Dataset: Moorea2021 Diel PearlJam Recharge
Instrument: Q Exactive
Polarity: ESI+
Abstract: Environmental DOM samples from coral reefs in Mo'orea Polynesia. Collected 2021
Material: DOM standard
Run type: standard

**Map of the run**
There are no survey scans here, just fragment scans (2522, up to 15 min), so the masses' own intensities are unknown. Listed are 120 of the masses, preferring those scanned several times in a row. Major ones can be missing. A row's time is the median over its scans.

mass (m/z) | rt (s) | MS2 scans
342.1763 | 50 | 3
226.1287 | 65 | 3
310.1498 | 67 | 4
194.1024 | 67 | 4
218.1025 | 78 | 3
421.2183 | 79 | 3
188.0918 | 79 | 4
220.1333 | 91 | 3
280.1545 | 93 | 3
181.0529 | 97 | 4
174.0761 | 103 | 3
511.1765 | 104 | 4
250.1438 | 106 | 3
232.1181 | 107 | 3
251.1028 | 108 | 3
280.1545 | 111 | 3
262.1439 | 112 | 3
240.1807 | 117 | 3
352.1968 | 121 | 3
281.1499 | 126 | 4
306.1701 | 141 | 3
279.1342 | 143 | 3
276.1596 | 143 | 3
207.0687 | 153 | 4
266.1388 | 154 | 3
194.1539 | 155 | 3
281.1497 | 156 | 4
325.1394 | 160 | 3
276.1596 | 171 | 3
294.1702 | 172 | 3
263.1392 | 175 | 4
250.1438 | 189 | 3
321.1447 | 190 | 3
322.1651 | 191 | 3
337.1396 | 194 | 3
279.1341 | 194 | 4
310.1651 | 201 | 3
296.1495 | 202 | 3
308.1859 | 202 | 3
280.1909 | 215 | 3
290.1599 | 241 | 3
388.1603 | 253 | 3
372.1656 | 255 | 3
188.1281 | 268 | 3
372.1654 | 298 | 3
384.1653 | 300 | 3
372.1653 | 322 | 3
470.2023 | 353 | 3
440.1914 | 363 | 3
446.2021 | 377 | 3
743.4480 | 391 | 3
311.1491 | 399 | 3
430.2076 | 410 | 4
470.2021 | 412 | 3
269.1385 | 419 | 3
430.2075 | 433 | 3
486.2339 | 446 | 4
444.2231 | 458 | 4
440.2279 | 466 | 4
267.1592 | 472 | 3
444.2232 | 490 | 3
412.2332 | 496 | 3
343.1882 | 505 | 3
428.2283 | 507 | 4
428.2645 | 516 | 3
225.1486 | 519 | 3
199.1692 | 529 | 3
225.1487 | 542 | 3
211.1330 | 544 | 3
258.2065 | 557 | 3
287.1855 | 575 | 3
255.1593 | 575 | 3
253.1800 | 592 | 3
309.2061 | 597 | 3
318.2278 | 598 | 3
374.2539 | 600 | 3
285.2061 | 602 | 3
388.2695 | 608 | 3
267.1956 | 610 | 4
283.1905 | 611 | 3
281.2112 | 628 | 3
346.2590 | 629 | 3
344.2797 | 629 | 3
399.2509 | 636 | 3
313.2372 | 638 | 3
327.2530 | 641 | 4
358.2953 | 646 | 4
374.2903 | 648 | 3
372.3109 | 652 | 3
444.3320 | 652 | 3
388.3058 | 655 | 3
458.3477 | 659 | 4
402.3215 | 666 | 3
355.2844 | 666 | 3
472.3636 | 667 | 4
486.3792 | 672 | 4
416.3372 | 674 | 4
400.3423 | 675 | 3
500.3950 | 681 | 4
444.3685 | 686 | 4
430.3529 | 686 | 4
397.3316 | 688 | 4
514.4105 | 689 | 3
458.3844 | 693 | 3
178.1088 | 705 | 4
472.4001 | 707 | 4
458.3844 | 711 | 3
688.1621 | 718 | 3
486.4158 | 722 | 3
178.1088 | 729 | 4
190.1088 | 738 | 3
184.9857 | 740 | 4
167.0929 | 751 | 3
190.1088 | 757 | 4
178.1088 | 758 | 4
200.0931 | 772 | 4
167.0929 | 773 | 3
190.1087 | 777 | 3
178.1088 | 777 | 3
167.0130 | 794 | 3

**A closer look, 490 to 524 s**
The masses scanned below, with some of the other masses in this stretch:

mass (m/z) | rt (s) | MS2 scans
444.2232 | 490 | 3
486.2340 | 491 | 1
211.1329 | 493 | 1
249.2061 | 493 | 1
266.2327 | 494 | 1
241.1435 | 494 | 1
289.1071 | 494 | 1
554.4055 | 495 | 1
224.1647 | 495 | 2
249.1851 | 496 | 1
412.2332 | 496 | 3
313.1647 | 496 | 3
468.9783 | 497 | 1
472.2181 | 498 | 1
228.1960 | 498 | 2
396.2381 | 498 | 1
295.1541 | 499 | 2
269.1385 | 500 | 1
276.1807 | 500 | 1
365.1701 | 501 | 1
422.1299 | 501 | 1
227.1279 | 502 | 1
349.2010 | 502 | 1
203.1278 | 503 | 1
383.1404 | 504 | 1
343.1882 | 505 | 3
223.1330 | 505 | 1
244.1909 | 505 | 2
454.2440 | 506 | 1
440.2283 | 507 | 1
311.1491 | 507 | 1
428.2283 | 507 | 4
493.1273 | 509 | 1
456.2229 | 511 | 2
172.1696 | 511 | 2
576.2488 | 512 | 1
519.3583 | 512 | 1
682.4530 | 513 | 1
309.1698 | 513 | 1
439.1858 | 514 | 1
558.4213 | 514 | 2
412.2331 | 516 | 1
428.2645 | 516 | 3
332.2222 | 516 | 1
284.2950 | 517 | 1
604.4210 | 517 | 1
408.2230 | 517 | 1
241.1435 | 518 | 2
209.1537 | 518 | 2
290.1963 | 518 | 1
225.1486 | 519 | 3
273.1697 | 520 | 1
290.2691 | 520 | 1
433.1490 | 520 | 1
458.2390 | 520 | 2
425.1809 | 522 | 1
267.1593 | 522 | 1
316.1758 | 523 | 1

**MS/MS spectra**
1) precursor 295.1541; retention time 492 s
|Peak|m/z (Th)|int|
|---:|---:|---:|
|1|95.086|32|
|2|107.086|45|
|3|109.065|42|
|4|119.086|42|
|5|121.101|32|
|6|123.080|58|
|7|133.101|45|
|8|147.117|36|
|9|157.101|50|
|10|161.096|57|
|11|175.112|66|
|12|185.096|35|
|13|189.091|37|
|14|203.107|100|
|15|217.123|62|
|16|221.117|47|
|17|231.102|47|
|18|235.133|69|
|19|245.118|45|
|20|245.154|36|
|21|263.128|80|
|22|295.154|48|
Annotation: Composition C16H23O5+; not identified further.
Peak formulas, by exact mass: m/z 95.086 C7H11+; m/z 107.086 C8H11+; m/z 109.065 C7H9O+; m/z 119.086 C9H11+; m/z 121.101 C9H13+; m/z 123.080 C8H11O+; m/z 133.101 C10H13+; m/z 147.117 C11H15+; m/z 157.101 C12H13+; m/z 161.096 C11H13O+; m/z 175.112 C12H15O+; m/z 185.096 C13H13O+; m/z 189.091 C12H13O2+; m/z 203.107 C13H15O2+ (C3H8O3 lost); m/z 217.123 C14H17O2+ (C2H6O3 lost); m/z 221.117 C13H17O3+ (C3H6O2 lost); m/z 231.102 C14H15O3+; m/z 235.133 C14H19O3+ (C2H4O2 lost); m/z 245.118 C15H17O3+; m/z 263.128 C15H19O4+ (CH4O lost); m/z 295.154 precursor

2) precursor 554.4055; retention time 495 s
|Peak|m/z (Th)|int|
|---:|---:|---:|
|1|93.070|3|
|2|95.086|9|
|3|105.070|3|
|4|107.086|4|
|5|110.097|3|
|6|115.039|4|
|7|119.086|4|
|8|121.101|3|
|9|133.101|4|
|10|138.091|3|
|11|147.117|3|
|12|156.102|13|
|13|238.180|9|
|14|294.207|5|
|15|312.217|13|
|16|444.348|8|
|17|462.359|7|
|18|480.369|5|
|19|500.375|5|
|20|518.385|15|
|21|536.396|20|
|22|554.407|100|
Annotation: Likely formula C31H55NO7 ([M+H]+, ion C31H56NO7+).
Peak formulas, by exact mass: m/z 93.070 C7H9+; m/z 95.086 C7H11+; m/z 105.070 C8H9+; m/z 107.086 C8H11+; m/z 110.097 C7H12N+; m/z 115.039 C5H7O3+; m/z 119.086 C9H11+; m/z 121.101 C9H13+; m/z 133.101 C10H13+; m/z 138.091 C8H12NO+; m/z 147.117 C11H15+; m/z 156.102 C8H14NO2+; m/z 238.180 C14H24NO2+; m/z 294.207 C17H28NO3+; m/z 312.217 C17H30NO4+; m/z 444.348 C28H46NO3+; m/z 462.359 C28H48NO4+ (C3H8O3 lost); m/z 480.369 C28H50NO5+ (C3H6O2 lost); m/z 500.375 C31H50NO4+ (3 H2O lost); m/z 518.385 C31H52NO5+ (2 H2O lost); m/z 536.396 C31H54NO6+ (H2O lost); m/z 554.407 precursor

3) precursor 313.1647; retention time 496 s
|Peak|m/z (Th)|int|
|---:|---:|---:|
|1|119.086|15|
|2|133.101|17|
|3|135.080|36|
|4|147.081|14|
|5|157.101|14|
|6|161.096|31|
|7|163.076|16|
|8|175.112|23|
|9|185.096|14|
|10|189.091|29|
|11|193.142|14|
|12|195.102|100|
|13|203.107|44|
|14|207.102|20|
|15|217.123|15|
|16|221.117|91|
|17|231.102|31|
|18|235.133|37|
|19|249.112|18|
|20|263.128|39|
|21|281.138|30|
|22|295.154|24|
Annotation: Likely formula C16H24O6 ([M+H]+, ion C16H25O6+).
Peak formulas, by exact mass: m/z 119.086 C9H11+; m/z 133.101 C10H13+; m/z 135.080 C9H11O+; m/z 147.081 C10H11O+; m/z 157.101 C12H13+; m/z 161.096 C11H13O+; m/z 163.076 C10H11O2+; m/z 175.112 C12H15O+; m/z 185.096 C13H13O+; m/z 195.102 C11H15O3+; m/z 203.107 C13H15O2+; m/z 207.102 C12H15O3+; m/z 217.123 C14H17O2+; m/z 221.117 C13H17O3+ (C3H8O3 lost); m/z 231.102 C14H15O3+; m/z 235.133 C14H19O3+ (C2H6O3 lost); m/z 249.112 C14H17O4+; m/z 263.128 C15H19O4+; m/z 281.138 C15H21O5+ (CH4O lost); m/z 295.154 C16H23O5+ (H2O lost)

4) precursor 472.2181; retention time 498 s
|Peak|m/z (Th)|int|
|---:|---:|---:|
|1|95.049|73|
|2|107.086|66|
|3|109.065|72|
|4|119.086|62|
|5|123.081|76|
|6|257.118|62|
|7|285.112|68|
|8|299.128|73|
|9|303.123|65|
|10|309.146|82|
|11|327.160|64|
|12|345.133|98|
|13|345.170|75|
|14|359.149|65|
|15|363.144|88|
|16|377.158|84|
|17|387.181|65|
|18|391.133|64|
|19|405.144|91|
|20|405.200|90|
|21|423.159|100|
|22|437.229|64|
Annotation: Composition C22H34NO10+; not identified further.
Peak formulas, by exact mass: m/z 95.049 C6H7O+; m/z 107.086 C8H11+; m/z 109.065 C7H9O+; m/z 119.086 C9H11+; m/z 123.081 C8H11O+; m/z 257.118 C16H17O3+; m/z 327.160 C20H23O4+; m/z 345.133 C19H21O6+; m/z 345.170 C20H25O5+; m/z 359.149 C20H23O6+; m/z 363.144 C19H23O7+; m/z 405.200 C18H31NO9+•

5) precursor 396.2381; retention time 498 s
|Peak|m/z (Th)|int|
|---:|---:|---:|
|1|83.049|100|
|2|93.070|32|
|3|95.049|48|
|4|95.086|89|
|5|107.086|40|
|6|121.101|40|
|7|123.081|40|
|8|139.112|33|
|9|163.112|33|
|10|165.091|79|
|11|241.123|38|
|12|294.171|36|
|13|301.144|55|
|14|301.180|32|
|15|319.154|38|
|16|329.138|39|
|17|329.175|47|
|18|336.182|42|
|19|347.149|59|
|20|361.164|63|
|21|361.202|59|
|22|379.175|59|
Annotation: Composition C21H34NO6+; not identified further.
Peak formulas, by exact mass: m/z 83.049 C5H7O+; m/z 93.070 C7H9+; m/z 95.049 C6H7O+; m/z 95.086 C7H11+; m/z 107.086 C8H11+; m/z 121.101 C9H13+; m/z 123.081 C8H11O+; m/z 139.112 C9H15O+; m/z 163.112 C11H15O+; m/z 165.091 C10H13O2+; m/z 294.171 C16H24NO4+; m/z 301.144 C18H21O4+; m/z 301.180 C19H25O3+; m/z 319.154 C18H23O5+; m/z 329.175 C20H25O4+; m/z 361.202 C21H29O5+ (H2O + NH3 lost)

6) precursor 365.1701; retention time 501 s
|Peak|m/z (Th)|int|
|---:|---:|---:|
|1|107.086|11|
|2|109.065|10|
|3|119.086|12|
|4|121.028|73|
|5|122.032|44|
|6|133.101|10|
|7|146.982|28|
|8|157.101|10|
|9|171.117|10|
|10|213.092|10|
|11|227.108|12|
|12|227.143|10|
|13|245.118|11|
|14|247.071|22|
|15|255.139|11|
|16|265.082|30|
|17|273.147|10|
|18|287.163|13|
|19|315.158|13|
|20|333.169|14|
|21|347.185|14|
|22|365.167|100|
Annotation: Low-mass fragments fit 171.117 C13H15+, 157.101 C12H13+, 133.101 C10H13+, 119.086 C9H11+, 109.065 C7H9O+, 107.086 C8H11+.

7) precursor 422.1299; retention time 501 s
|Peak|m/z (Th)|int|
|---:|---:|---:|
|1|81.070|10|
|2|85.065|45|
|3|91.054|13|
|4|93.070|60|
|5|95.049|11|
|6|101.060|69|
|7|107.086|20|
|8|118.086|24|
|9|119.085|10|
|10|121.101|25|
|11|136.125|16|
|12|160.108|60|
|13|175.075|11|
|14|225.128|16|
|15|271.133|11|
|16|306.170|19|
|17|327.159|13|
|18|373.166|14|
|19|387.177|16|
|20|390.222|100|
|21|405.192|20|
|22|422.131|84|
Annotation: Low-mass fragments fit 160.108 C6H14N3O2+, 121.101 C9H13+, 119.085 C9H11+, 118.086 C5H12NO2+, 107.086 C8H11+, 101.060 C5H9O2+, 95.049 C6H7O+, 93.070 C7H9+, 91.054 C7H7+, 85.065 C5H9O+, 81.070 C6H9+.

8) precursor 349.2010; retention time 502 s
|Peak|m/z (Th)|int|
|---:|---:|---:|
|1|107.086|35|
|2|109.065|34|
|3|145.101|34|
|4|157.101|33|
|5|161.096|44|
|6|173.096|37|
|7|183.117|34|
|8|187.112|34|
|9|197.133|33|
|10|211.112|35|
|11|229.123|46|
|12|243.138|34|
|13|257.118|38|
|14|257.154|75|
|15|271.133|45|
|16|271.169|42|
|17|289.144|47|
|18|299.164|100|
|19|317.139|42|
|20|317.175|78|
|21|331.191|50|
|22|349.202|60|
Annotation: Likely formula C20H28O5 ([M+H]+, ion C20H29O5+).
Peak formulas, by exact mass: m/z 107.086 C8H11+; m/z 109.065 C7H9O+; m/z 145.101 C11H13+; m/z 157.101 C12H13+; m/z 161.096 C11H13O+; m/z 173.096 C12H13O+; m/z 183.117 C14H15+; m/z 187.112 C13H15O+; m/z 197.133 C15H17+; m/z 229.123 C15H17O2+; m/z 243.138 C16H19O2+; m/z 257.154 C17H21O2+ (C3H8O3 lost); m/z 271.133 C17H19O3+; m/z 271.169 C18H23O2+ (C2H6O3 lost); m/z 289.144 C17H21O4+ (C3H8O lost); m/z 299.164 C19H23O3+; m/z 317.175 C19H25O4+ (CH4O lost); m/z 331.191 C20H27O4+ (H2O lost); m/z 349.202 precursor

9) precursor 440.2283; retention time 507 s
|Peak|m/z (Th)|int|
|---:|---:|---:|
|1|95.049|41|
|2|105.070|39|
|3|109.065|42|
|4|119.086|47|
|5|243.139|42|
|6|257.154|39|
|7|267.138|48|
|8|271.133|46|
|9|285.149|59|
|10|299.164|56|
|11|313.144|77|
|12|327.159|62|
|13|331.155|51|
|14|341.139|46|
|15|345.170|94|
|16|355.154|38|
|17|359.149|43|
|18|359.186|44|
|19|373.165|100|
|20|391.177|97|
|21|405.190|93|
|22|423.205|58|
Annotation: Likely formula C22H30O8 ([M+NH4]+, ion C22H34NO8+).
Peak formulas, by exact mass: m/z 95.049 C6H7O+; m/z 105.070 C8H9+; m/z 109.065 C7H9O+; m/z 119.086 C9H11+; m/z 243.139 C16H19O2+; m/z 257.154 C17H21O2+; m/z 299.164 C19H23O3+; m/z 313.144 C19H21O4+; m/z 327.159 C20H23O4+; m/z 331.155 C19H23O5+; m/z 341.139 C20H21O5+; m/z 345.170 C20H25O5+; m/z 355.154 C21H23O5+; m/z 359.149 C20H23O6+; m/z 359.186 C21H27O5+; m/z 373.165 C21H25O6+; m/z 405.190 C22H29O7+ (H2O + NH3 lost)

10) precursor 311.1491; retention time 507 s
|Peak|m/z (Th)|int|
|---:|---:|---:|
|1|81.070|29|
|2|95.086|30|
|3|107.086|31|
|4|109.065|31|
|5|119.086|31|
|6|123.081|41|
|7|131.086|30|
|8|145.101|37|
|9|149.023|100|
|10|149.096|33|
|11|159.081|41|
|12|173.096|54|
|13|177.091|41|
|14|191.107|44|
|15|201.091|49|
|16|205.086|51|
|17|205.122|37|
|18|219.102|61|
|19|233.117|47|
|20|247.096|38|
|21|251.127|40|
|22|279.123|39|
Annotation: Likely formula C16H22O6 ([M+H]+, ion C16H23O6+).
Peak formulas, by exact mass: m/z 81.070 C6H9+; m/z 95.086 C7H11+; m/z 107.086 C8H11+; m/z 109.065 C7H9O+; m/z 119.086 C9H11+; m/z 123.081 C8H11O+; m/z 131.086 C10H11+; m/z 145.101 C11H13+; m/z 149.023 C8H5O3+; m/z 149.096 C10H13O+; m/z 159.081 C11H11O+; m/z 173.096 C12H13O+; m/z 177.091 C11H13O2+; m/z 191.107 C12H15O2+; m/z 201.091 C13H13O2+; m/z 205.086 C12H13O3+; m/z 205.122 C13H17O2+; m/z 219.102 C13H15O3+ (C3H8O3 lost); m/z 233.117 C14H17O3+ (C2H6O3 lost); m/z 247.096 C14H15O4+; m/z 279.123 C15H19O5+ (CH4O lost)

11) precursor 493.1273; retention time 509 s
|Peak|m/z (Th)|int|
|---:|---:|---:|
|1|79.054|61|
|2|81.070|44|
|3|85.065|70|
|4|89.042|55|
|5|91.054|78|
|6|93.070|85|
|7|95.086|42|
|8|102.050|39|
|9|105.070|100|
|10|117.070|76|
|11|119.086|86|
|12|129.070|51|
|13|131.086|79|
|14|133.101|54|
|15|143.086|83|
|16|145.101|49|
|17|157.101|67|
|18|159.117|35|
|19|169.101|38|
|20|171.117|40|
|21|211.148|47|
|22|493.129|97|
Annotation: Low-mass fragments fit 171.117 C13H15+, 169.101 C13H13+, 159.117 C12H15+, 157.101 C12H13+, 145.101 C11H13+, 143.086 C11H11+, 133.101 C10H13+, 131.086 C10H11+, 129.070 C10H9+, 119.086 C9H11+, 117.070 C9H9+, 105.070 C8H9+, 95.086 C7H11+, 93.070 C7H9+, 91.054 C7H7+, 85.065 C5H9O+, 81.070 C6H9+, 79.054 C6H7+. Possible markers: 91.054 (benzyl or tropylium). Formula candidates: C22H25N2O9S+, score 0.11; C30H21O7+, score 0.11. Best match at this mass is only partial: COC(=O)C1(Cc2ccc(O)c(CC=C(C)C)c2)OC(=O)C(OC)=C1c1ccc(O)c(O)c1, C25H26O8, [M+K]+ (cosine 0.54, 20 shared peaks).

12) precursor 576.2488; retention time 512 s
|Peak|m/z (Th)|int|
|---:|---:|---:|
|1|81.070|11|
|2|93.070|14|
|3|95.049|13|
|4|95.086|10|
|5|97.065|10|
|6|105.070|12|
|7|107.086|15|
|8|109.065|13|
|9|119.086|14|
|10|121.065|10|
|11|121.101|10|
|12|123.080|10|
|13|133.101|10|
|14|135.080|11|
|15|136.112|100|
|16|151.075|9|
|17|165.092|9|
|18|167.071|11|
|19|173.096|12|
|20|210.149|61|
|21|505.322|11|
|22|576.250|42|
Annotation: Low-mass fragments fit 165.092 C10H13O2+, 151.075 C9H11O2+, 136.112 C9H14N+, 135.080 C9H11O+, 133.101 C10H13+, 123.080 C8H11O+, 121.101 C9H13+, 121.065 C8H9O+, 119.086 C9H11+, 109.065 C7H9O+, 107.086 C8H11+, 105.070 C8H9+, 97.065 C6H9O+, 95.086 C7H11+, 95.049 C6H7O+, 93.070 C7H9+, 81.070 C6H9+.

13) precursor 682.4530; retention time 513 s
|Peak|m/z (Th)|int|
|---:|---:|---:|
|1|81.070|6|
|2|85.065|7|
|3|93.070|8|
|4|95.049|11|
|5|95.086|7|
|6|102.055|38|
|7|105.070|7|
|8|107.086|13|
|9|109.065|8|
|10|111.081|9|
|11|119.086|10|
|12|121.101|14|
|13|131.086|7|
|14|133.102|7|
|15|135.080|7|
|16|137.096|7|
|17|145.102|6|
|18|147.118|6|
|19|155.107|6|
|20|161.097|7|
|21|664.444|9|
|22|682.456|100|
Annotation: Composition C37H64NO10+; not identified further.
Peak formulas, by exact mass: m/z 81.070 C6H9+; m/z 85.065 C5H9O+; m/z 93.070 C7H9+; m/z 95.049 C6H7O+; m/z 95.086 C7H11+; m/z 102.055 C4H8NO2+; m/z 105.070 C8H9+; m/z 107.086 C8H11+; m/z 109.065 C7H9O+; m/z 111.081 C7H11O+; m/z 119.086 C9H11+; m/z 121.101 C9H13+; m/z 131.086 C10H11+; m/z 133.102 C10H13+; m/z 135.080 C9H11O+; m/z 137.096 C9H13O+; m/z 145.102 C11H13+; m/z 147.118 C11H15+; m/z 155.107 C9H15O2+; m/z 161.097 C11H13O+; m/z 664.444 C37H62NO9+ (H2O lost); m/z 682.456 precursor

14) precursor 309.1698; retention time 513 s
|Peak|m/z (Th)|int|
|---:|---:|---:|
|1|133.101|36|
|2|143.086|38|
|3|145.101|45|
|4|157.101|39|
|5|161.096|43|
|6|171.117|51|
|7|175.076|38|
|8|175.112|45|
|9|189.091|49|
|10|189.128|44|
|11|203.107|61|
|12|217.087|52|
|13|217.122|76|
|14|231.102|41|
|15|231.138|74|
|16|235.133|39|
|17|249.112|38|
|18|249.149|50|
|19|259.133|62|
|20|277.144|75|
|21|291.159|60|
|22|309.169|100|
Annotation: Composition C17H25O5+; not identified further.
Peak formulas, by exact mass: m/z 133.101 C10H13+; m/z 143.086 C11H11+; m/z 145.101 C11H13+; m/z 157.101 C12H13+; m/z 161.096 C11H13O+; m/z 171.117 C13H15+; m/z 175.076 C11H11O2+; m/z 175.112 C12H15O+; m/z 189.091 C12H13O2+; m/z 189.128 C13H17O+; m/z 203.107 C13H15O2+; m/z 217.122 C14H17O2+ (C3H8O3 lost); m/z 231.102 C14H15O3+; m/z 231.138 C15H19O2+ (C2H6O3 lost); m/z 235.133 C14H19O3+ (C3H6O2 lost); m/z 249.112 C14H17O4+ (C3H8O lost); m/z 249.149 C15H21O3+ (C2H4O2 lost); m/z 259.133 C16H19O3+; m/z 277.144 C16H21O4+ (CH4O lost); m/z 291.159 C17H23O4+ (H2O lost); m/z 309.169 precursor

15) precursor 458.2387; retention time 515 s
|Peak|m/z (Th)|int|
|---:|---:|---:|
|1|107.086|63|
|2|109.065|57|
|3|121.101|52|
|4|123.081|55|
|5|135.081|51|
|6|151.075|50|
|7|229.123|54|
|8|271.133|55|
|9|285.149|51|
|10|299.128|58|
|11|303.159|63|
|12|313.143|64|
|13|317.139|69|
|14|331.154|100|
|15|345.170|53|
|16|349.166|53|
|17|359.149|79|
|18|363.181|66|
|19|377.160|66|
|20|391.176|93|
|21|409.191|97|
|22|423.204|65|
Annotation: Likely formula C22H32O9 ([M+NH4]+, ion C22H36NO9+).
Peak formulas, by exact mass: m/z 107.086 C8H11+; m/z 109.065 C7H9O+; m/z 121.101 C9H13+; m/z 123.081 C8H11O+; m/z 135.081 C9H11O+; m/z 151.075 C9H11O2+; m/z 229.123 C15H17O2+; m/z 313.143 C19H21O4+; m/z 331.154 C19H23O5+; m/z 345.170 C20H25O5+; m/z 349.166 C19H25O6+; m/z 359.149 C20H23O6+; m/z 363.181 C20H27O6+; m/z 377.160 C20H25O7+; m/z 391.176 C21H27O7+

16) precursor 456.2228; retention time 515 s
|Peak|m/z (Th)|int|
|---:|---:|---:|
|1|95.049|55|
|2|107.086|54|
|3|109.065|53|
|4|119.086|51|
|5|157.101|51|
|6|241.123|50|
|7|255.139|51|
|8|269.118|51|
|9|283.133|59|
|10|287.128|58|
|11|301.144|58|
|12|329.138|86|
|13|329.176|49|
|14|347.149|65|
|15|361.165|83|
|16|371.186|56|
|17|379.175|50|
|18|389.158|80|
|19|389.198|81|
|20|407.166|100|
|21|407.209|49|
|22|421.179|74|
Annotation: Likely formula C22H30O9 ([M+NH4]+, ion C22H34NO9+).
Peak formulas, by exact mass: m/z 95.049 C6H7O+; m/z 107.086 C8H11+; m/z 109.065 C7H9O+; m/z 119.086 C9H11+; m/z 157.101 C12H13+; m/z 241.123 C16H17O2+; m/z 329.138 C19H21O5+; m/z 329.176 C20H25O4+; m/z 347.149 C19H23O6+; m/z 361.165 C20H25O6+; m/z 379.175 C20H27O7+ (C2H7NO2 lost)

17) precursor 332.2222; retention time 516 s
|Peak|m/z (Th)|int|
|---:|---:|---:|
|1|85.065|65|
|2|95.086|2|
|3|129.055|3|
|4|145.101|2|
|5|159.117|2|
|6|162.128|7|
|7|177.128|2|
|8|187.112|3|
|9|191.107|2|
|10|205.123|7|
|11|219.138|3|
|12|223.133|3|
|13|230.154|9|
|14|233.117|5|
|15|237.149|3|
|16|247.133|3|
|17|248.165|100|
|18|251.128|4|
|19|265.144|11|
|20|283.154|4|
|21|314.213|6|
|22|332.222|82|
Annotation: Composition C20H30NO3+; not identified further.
Peak formulas, by exact mass: m/z 85.065 C5H9O+; m/z 162.128 C11H16N+; m/z 205.123 C13H17O2+; m/z 230.154 C15H20NO+; m/z 233.117 C14H17O3+ (C6H13N lost); m/z 248.165 C15H22NO2+ (C5H8O lost); m/z 332.222 precursor

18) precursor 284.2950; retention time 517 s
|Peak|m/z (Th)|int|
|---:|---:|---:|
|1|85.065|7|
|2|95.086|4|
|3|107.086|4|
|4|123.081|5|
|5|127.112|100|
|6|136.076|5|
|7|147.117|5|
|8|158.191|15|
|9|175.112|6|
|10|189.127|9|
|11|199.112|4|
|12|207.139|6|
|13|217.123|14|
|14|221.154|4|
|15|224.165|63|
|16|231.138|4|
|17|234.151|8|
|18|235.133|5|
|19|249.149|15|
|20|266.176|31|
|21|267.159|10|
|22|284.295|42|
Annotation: Likely formula C18H37NO ([M+H]+, ion C18H38NO+).

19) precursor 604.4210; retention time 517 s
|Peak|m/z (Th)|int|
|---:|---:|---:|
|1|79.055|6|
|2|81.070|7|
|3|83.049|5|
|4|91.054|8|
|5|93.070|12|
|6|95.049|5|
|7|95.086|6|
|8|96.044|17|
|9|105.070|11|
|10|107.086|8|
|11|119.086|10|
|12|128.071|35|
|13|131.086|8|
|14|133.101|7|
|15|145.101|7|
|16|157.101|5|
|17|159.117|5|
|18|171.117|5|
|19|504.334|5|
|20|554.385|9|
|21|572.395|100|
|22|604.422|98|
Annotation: Composition C35H58NO7+; not identified further.
Peak formulas, by exact mass: m/z 79.055 C6H7+; m/z 81.070 C6H9+; m/z 83.049 C5H7O+; m/z 91.054 C7H7+; m/z 93.070 C7H9+; m/z 95.049 C6H7O+; m/z 95.086 C7H11+; m/z 96.044 C5H6NO+; m/z 105.070 C8H9+; m/z 107.086 C8H11+; m/z 119.086 C9H11+; m/z 128.071 C6H10NO2+; m/z 131.086 C10H11+; m/z 133.101 C10H13+; m/z 145.101 C11H13+; m/z 157.101 C12H13+; m/z 159.117 C12H15+; m/z 171.117 C13H15+; m/z 504.334 C29H46NO6+; m/z 554.385 C34H52NO5+; m/z 572.395 C34H54NO6+ (CH4O lost); m/z 604.422 precursor

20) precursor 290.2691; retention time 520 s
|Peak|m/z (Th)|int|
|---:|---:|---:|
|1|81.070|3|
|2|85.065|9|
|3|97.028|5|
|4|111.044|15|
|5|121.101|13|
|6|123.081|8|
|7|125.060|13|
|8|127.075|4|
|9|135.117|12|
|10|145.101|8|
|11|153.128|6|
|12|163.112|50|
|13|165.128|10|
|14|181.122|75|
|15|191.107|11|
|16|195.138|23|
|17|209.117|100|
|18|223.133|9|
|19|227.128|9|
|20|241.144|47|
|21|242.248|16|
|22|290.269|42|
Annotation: Composition C16H36NO3+; not identified further. A better scan would help confirm this. Much of the strong signal is not assigned to this ion.

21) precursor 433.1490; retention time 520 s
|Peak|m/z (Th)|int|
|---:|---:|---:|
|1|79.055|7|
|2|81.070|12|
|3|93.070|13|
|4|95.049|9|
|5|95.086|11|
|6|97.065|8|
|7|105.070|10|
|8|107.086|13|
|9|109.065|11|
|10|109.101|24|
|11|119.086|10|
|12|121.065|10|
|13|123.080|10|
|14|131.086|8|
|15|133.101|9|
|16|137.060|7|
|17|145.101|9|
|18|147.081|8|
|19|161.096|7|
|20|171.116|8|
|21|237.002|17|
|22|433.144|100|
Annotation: Formula candidates: C22H30BrN2O2+, score 0.55. The first would be C22H29BrN2O2 as [M+H]+. Under C22H30BrN2O2+: peaks explained: 237.002 C10H10BrN2+, 161.096 C11H13O+, 147.081 C10H11O+, 145.101 C11H13+, 137.060 C8H9O2+, 133.101 C10H13+, 131.086 C10H11+, 123.080 C8H11O+, 121.065 C8H9O+, 119.086 C9H11+, 109.101 C8H13+, 109.065 C7H9O+, 107.086 C8H11+, 105.070 C8H9+, 97.065 C6H9O+, 95.086 C7H11+, 95.049 C6H7O+, 93.070 C7H9+, 81.070 C6H9+, 79.055 C6H7+.

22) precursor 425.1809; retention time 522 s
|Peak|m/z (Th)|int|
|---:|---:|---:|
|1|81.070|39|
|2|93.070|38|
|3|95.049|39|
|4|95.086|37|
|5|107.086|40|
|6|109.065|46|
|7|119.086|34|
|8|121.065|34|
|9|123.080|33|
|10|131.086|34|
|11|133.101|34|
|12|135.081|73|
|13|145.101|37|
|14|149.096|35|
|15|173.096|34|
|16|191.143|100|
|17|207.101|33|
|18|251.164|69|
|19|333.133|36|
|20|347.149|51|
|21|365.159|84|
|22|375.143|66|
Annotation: Likely formula C21H28O9 ([M+H]+, ion C21H29O9+).
Peak formulas, by exact mass: m/z 81.070 C6H9+; m/z 93.070 C7H9+; m/z 95.049 C6H7O+; m/z 95.086 C7H11+; m/z 107.086 C8H11+; m/z 109.065 C7H9O+; m/z 119.086 C9H11+; m/z 121.065 C8H9O+; m/z 123.080 C8H11O+; m/z 131.086 C10H11+; m/z 133.101 C10H13+; m/z 135.081 C9H11O+; m/z 145.101 C11H13+; m/z 149.096 C10H13O+; m/z 173.096 C12H13O+; m/z 191.143 C13H19O+; m/z 207.101 C12H15O3+; m/z 251.164 C15H23O3+; m/z 333.133 C18H21O6+ (C3H8O3 lost); m/z 347.149 C19H23O6+ (C2H6O3 lost); m/z 365.159 C19H25O7+ (C2H4O2 lost); m/z 375.143 C20H23O7+

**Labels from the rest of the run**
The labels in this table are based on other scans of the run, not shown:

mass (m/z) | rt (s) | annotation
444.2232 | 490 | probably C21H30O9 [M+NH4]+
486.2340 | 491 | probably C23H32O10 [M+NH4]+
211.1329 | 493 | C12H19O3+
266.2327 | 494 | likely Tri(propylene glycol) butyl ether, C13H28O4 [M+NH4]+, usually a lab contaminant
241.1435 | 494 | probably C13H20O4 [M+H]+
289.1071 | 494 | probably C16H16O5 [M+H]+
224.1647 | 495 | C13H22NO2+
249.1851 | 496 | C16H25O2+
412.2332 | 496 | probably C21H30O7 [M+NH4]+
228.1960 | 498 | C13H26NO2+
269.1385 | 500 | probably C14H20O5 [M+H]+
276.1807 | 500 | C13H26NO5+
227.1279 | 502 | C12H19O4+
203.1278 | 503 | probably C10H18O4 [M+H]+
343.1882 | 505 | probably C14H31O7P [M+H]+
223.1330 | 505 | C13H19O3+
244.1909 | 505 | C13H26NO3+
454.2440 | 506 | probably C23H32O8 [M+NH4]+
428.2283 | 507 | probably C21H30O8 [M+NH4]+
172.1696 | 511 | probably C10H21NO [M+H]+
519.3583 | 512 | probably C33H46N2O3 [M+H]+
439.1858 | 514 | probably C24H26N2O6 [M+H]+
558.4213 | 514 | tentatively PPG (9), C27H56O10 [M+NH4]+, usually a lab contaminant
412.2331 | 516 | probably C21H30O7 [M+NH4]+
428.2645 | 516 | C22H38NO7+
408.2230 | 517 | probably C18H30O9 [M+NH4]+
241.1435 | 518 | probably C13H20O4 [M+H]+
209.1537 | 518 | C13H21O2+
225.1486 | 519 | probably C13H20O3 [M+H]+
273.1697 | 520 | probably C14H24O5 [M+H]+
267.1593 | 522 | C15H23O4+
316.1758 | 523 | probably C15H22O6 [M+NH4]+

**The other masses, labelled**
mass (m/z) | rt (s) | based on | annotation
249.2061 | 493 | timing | probably [M+H]+ of the molecule that gives 266.2327 (likely Tri(propylene glycol) butyl ether), usually a lab contaminant
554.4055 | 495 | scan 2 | probably C31H55NO7 [M+H]+
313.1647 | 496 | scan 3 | probably C16H24O6 [M+H]+
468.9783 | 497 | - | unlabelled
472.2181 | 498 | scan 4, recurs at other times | C22H34NO10+ (perhaps background, or a peak's tail)
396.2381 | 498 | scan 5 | C21H34NO6+
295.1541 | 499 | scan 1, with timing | probably [M+H-H2O]+ of the molecule that gives 313.1647 (C16H24O6)
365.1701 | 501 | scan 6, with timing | probably [M+Na]+ of the molecule that gives 343.1882 (C14H31O7P)
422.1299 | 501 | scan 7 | unlabelled
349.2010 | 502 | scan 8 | probably C20H28O5 [M+H]+
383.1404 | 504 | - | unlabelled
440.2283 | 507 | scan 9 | probably C22H30O8 [M+NH4]+
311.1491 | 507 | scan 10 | probably C16H22O6 [M+H]+
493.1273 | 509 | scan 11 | unlabelled
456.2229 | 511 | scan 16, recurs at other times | probably C22H30O9 [M+NH4]+ (perhaps background, or a peak's tail)
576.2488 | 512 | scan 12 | unlabelled
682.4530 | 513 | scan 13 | C37H64NO10+
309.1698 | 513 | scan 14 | C17H25O5+
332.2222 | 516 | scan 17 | C20H30NO3+
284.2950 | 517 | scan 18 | probably C18H37NO [M+H]+
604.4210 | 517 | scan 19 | C35H58NO7+
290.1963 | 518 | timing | probably [M+NH4]+ of the molecule that gives 273.1697 (C14H24O5)
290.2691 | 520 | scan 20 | probably C16H36NO3+ (the spectrum may be mixed)
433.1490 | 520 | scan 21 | unlabelled
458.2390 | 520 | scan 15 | probably C22H32O9 [M+NH4]+
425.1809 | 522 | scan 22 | probably C21H28O9 [M+H]+

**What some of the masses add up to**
- At 494 s, 2 masses probably come from one molecule, likely Tri(propylene glycol) butyl ether (C13H28O4), usually a lab contaminant: 266.2327 [M+NH4]+ and 249.2061 [M+H]+.
- At 496 s, 2 masses probably come from one molecule, C16H24O6: 313.1647 [M+H]+ and 295.1541 [M+H-H2O]+.
- At 505 s, 2 masses probably come from one molecule, C14H31O7P: 343.1882 [M+H]+ and 365.1701 [M+Na]+.
- At 520 s, 2 masses probably come from one molecule, C14H24O5: 273.1697 [M+H]+ and 290.1963 [M+NH4]+.